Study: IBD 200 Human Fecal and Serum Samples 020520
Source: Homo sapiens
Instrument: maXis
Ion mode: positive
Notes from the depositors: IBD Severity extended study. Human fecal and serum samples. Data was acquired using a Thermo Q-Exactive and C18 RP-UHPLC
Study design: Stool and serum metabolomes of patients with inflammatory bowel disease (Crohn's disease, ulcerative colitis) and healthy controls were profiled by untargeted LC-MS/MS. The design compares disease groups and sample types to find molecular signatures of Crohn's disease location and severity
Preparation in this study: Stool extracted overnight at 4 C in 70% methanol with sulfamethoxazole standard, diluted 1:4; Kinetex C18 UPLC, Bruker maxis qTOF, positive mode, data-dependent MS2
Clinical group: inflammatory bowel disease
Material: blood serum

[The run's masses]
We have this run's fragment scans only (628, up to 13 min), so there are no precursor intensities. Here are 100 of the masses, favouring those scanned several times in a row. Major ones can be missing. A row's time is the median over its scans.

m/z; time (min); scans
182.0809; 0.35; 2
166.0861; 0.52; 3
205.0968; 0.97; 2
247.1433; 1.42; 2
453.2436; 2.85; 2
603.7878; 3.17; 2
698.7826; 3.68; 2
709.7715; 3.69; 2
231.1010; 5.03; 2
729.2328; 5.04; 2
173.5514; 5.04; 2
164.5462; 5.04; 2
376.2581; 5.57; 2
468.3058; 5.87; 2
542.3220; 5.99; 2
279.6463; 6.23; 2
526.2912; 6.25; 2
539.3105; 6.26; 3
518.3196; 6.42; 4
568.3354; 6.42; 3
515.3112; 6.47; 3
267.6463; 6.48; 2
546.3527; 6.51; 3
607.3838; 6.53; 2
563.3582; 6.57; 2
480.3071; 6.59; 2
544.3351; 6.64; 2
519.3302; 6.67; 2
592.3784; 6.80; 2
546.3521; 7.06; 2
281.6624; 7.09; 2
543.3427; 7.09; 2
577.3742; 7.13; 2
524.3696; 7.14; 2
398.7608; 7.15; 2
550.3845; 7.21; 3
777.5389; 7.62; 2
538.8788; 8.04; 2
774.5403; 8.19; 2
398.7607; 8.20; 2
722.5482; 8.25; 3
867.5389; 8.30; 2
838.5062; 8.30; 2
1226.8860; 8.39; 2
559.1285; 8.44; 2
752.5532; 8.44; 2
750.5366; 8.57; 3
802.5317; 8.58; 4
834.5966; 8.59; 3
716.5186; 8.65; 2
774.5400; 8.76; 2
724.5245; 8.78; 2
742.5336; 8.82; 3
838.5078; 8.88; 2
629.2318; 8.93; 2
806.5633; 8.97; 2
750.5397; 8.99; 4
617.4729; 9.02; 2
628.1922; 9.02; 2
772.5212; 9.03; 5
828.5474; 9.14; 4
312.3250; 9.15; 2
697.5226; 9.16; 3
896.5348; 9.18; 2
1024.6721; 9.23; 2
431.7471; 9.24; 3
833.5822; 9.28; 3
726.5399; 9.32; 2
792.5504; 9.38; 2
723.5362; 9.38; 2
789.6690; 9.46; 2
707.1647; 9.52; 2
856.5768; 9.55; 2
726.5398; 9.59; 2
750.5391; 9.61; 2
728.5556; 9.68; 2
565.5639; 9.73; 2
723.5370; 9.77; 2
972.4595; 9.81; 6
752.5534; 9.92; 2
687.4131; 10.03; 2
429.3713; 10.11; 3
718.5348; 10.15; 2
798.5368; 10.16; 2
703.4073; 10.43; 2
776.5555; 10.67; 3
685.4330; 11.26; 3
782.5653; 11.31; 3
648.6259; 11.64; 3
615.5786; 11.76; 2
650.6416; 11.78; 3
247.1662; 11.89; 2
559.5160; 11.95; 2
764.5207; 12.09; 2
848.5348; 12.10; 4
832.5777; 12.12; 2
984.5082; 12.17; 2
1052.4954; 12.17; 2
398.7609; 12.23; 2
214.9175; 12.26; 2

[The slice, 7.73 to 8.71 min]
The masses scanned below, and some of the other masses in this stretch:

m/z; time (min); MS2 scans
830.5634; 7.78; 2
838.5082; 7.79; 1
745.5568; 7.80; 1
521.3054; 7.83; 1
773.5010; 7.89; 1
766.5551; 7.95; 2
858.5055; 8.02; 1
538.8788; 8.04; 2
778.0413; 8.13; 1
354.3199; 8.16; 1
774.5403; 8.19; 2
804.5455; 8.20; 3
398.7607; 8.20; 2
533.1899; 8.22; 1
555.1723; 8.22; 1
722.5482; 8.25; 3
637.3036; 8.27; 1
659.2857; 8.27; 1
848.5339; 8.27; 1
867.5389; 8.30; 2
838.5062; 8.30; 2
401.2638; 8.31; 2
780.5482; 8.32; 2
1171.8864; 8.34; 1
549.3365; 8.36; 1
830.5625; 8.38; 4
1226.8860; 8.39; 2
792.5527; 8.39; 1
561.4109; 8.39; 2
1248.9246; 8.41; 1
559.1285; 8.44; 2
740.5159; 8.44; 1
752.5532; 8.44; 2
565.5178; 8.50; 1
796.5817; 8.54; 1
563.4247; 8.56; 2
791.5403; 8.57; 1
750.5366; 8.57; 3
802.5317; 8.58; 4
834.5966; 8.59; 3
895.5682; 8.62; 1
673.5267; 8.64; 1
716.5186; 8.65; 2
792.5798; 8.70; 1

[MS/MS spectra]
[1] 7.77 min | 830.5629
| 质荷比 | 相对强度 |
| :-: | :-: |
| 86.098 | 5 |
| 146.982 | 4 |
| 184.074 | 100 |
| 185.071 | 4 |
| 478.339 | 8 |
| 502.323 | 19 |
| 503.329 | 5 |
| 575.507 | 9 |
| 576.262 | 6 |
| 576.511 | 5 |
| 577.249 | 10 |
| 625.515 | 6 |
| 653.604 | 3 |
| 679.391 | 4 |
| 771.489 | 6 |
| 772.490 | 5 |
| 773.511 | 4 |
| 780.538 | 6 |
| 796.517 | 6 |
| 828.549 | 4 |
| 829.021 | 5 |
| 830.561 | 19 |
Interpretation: Ion formula probably C48H81NO8P+. This scan alone may not settle the call. Confidence 0.75.
Fragment ions:
  86.098 C5H12N+
  502.323 C30H47O4P+•
  575.507 C37H67O4+
  780.538 C47H75NO6P+

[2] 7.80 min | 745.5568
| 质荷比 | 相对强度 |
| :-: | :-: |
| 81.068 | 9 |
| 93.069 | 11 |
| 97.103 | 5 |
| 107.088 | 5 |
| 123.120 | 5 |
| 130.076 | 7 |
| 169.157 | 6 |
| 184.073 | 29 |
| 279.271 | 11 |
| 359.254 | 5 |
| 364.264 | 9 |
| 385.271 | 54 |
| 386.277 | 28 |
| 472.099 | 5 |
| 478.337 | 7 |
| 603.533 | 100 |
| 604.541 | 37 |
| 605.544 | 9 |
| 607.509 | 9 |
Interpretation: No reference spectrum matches. No formula scored well. Losses from the precursor: C2H8NO4P to 604.541. Low-mass fragments fit 97.103 C7H13+.

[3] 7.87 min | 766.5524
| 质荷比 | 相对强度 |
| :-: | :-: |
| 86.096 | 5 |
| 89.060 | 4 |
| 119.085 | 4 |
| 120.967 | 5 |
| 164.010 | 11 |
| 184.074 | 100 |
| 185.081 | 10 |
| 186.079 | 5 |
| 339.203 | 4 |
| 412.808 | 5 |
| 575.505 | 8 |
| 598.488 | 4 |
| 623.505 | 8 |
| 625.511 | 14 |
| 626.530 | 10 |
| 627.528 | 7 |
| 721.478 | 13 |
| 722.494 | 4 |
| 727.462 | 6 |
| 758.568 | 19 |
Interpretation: Ion C40H81NO10P+, likely [M+H]+ of C40H80NO10P; structure open. Confidence 0.80. Likely class: Glycerophospholipids. This scan alone may not settle the call.
Fragment ions:
  86.096 C5H12N+
  575.505 C37H67O4+
  598.488 C38H64NO4+
  623.505 C34H72O7P+
  626.530 C37H73NO4P+

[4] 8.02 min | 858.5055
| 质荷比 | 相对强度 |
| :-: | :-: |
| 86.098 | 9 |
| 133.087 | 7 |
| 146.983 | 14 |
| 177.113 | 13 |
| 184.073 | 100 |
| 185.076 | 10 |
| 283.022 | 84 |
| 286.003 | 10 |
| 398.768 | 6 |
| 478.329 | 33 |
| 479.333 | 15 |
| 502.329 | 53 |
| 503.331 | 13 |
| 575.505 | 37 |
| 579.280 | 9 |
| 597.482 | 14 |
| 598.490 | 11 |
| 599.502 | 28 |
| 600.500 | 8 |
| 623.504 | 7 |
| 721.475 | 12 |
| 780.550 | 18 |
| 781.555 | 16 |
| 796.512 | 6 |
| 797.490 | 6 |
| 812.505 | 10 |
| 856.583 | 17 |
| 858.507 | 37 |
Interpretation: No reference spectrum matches. No formula scored well. Low-mass fragments fit 133.087 C6H13O3+.

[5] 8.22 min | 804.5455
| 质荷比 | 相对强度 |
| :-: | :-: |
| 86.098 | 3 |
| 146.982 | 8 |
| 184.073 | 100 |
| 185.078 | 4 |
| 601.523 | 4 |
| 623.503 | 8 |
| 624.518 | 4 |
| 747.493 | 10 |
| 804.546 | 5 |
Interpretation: [M+H]+ of PC 38:7, C46H78NO8P. Confidence 0.90.

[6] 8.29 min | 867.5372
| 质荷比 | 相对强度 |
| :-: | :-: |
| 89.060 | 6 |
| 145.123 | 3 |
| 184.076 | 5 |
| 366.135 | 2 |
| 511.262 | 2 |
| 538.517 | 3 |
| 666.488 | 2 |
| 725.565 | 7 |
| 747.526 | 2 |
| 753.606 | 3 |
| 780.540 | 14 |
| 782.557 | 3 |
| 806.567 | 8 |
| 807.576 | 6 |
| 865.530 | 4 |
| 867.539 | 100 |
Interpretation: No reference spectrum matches. No formula scored well. Low-mass fragments fit 145.123 C8H17O2+, 89.060 C4H9O2+.

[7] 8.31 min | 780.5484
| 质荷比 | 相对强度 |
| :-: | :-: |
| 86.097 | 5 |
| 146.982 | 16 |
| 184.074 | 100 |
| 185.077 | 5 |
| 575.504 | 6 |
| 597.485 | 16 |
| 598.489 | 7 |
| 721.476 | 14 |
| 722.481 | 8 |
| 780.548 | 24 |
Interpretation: Ion formula probably C42H80NNaO8P+. Confidence 0.62. Likely class: Glycerophospholipids.
Fragment ions:
  86.097 C5H12N+
  146.982 C2H5NaO4P+
  722.481 C38H70NNaO8P+ loss of C4H10
  780.548 precursor

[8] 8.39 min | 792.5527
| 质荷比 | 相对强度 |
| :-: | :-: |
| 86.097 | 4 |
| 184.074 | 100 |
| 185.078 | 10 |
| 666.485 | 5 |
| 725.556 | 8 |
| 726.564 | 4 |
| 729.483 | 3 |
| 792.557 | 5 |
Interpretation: The ion is C45H79NO8P+. Confidence 0.95. Likely class: Glycerophospholipids.

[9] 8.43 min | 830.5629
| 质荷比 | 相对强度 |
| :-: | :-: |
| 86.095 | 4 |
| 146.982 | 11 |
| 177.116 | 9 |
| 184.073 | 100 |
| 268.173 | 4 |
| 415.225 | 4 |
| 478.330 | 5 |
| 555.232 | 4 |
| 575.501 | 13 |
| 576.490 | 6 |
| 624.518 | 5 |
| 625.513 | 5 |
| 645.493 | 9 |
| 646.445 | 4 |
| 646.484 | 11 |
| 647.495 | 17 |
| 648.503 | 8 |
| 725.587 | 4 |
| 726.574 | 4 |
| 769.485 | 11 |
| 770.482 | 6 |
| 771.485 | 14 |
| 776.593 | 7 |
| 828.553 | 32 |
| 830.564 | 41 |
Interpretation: The ion is C46H82NNaO8P+. Confidence 0.91. Likely class: Glycerophospholipids. This scan alone may not settle the call.
Fragment ions:
  146.982 C2H5NaO4P+
  645.493 C43H65O4+
  830.564 precursor

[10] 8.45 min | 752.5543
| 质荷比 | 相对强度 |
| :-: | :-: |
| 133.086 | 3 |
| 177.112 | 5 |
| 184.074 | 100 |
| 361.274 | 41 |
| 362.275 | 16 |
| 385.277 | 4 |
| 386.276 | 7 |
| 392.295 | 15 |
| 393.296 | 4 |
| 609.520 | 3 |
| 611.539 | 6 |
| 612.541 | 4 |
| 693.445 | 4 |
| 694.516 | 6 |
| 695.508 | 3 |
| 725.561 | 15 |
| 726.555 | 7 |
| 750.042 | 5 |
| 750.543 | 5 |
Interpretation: Ion formula probably C43H79NO7P+. Confidence 0.80. Likely class: Glycerophospholipids.
Fragment ions:
  361.274 C23H37O3+
  385.277 C25H37O3+

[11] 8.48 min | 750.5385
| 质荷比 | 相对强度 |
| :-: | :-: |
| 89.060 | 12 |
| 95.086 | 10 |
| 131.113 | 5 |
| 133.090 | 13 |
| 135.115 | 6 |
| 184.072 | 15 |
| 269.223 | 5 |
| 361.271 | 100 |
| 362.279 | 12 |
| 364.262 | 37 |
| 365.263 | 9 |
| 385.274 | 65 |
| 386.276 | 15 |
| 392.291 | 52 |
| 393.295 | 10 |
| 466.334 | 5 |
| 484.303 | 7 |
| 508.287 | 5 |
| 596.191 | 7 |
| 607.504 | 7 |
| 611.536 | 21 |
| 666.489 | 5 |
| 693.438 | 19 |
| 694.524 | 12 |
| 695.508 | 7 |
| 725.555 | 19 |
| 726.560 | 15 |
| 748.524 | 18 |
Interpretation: The ion is C43H77NO7P+.

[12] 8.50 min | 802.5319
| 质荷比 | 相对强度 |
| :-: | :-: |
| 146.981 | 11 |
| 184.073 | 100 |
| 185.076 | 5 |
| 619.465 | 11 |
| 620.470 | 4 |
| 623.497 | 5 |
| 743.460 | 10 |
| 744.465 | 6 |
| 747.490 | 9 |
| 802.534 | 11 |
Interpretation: Likely the lipid PC 38:8 (C46H76NO8P, [M+H]+). Confidence 0.89.
Fragment ions:
  744.465 C42H67NO8P+ loss of C4H10
  802.534 precursor

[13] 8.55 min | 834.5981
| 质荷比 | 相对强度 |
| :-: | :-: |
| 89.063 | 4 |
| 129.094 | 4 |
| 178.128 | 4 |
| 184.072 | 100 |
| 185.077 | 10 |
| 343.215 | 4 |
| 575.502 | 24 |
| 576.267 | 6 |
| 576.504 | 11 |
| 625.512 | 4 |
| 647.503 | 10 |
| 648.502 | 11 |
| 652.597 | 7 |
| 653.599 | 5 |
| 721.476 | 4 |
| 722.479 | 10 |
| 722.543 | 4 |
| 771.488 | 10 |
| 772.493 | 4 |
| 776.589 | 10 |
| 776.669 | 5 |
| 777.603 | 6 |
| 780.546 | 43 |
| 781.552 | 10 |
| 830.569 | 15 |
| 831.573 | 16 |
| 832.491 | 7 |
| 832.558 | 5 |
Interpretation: The ion is C48H85NO8P+. This scan alone may not settle the call.

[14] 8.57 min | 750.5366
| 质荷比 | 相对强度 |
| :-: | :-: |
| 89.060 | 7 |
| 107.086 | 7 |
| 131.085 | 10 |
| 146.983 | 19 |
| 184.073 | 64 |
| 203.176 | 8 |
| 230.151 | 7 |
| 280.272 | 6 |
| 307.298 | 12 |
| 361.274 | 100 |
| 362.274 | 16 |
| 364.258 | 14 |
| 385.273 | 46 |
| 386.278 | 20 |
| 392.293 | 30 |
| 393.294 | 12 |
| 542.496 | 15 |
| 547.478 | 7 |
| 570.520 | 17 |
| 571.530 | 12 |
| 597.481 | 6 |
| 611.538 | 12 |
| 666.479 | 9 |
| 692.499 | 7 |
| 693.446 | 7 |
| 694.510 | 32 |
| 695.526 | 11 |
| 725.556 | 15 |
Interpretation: Ion formula probably C43H77NO7P+. This scan alone may not settle the call. Confidence 0.82.
Fragment ions:
  107.086 C8H11+
  131.085 C10H11+
  361.274 C23H37O3+
  385.273 C18H42O6P+
  392.293 C20H43NO4P+
  542.496 C36H64NO2+
  695.526 C40H74NO6P+•

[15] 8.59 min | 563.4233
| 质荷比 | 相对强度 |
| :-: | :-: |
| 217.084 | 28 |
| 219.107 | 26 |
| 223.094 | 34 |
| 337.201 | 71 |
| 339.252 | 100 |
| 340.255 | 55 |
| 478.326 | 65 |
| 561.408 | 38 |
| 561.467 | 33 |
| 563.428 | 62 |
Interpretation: Ion formula probably C32H60NaO6+. This scan alone may not settle the call. Confidence 0.59.
Fragment ions:
  223.094 C10H16NaO4+
  337.201 C17H30NaO5+
  339.252 C18H36NaO4+
  563.428 precursor

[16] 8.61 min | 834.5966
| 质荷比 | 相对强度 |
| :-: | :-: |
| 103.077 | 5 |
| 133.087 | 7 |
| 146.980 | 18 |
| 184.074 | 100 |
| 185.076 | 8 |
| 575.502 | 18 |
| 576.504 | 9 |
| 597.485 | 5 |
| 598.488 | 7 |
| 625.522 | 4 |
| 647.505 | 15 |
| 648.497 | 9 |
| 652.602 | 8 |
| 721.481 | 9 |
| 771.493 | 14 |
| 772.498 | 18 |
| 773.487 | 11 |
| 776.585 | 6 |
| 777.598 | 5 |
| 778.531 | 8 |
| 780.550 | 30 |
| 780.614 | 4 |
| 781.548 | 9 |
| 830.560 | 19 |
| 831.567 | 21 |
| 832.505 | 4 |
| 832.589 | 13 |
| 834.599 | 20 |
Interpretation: Likely the lipid PC 40:6 (C48H84NO8P, [M+H]+). This scan alone may not settle the call. Confidence 0.79.
Fragment ions:
  576.504 C36H66NO4+
  598.488 C38H64NO4+
  647.505 C36H72O7P+
  648.497 C35H71NO7P+
  721.481 C41H70O8P+
  780.550 C48H77O6P+•
  834.599 precursor

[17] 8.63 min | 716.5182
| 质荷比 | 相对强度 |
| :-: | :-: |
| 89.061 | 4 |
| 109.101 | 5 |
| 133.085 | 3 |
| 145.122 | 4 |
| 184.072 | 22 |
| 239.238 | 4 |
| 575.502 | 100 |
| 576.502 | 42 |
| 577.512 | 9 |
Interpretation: The ion is C39H75NO8P+.

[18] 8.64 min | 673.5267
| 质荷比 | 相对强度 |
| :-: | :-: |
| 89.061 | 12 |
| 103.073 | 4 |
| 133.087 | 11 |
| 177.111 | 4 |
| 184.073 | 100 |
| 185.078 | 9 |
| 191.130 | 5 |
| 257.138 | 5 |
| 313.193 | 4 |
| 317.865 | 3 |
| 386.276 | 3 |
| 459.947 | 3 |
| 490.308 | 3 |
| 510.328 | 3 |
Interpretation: SM 32:2;O2, C37H73N2O6P, [M+H]+; sphingomyelin by its class-specific fragments.

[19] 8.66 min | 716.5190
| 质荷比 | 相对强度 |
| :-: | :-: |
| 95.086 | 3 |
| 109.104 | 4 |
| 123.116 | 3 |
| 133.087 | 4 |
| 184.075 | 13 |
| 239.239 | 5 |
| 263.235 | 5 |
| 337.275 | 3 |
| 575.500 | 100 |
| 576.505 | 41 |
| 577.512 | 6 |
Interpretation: The ion is C39H75NO8P+. Confidence 1.00. Likely class: Glycerophospholipids.
Fragment ions:
  239.239 C16H31O+

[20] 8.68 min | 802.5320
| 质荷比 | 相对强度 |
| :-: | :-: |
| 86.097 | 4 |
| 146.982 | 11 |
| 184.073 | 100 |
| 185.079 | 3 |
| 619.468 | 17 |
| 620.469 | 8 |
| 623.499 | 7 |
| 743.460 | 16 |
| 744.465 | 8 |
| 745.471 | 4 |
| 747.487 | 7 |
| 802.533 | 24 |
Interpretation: The ion is C44H78NNaO8P+. Confidence 0.94. Likely class: Glycerophospholipids.
Fragment ions:
  86.097 C5H12N+
  146.982 C2H5NaO4P+
  744.465 C40H68NNaO8P+ loss of C4H10
  802.533 precursor

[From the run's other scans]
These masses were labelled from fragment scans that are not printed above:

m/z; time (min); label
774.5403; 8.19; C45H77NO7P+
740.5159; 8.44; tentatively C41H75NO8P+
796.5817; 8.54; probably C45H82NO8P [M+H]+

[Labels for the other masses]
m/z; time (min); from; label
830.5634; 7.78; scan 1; tentatively C48H81NO8P+
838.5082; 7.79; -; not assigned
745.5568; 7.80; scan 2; not assigned
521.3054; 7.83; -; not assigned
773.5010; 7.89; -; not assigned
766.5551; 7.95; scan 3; probably C40H80NO10P [M+H]+
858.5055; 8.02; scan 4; not assigned
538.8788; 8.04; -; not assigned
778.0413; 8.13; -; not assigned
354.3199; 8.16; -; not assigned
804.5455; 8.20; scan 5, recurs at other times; PC 38:7, C46H78NO8P [M+H]+ (perhaps background, or a peak's tail)
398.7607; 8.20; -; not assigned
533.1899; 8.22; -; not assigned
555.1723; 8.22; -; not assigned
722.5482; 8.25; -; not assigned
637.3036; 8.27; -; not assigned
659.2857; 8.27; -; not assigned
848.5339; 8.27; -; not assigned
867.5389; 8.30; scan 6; not assigned
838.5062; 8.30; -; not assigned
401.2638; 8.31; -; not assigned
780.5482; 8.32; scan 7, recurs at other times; tentatively C42H80NNaO8P+ (perhaps background, or a peak's tail)
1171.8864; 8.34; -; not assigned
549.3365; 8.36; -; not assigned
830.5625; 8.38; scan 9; probably C46H82NNaO8P+
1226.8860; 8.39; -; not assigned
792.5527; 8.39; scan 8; C45H79NO8P+
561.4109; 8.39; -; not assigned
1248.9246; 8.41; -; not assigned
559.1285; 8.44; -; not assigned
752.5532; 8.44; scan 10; tentatively C43H79NO7P+
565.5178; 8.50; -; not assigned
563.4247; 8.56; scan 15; tentatively C32H60NaO6+
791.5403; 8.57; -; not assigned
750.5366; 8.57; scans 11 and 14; probably C43H77NO7P+
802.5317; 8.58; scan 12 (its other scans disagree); likely PC 38:8, C46H76NO8P [M+H]+
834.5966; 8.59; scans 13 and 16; likely PC 40:6, C48H84NO8P [M+H]+
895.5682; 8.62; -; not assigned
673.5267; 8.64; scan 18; SM 32:2;O2, C37H73N2O6P [M+H]+
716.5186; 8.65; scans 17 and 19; probably C39H75NO8P+
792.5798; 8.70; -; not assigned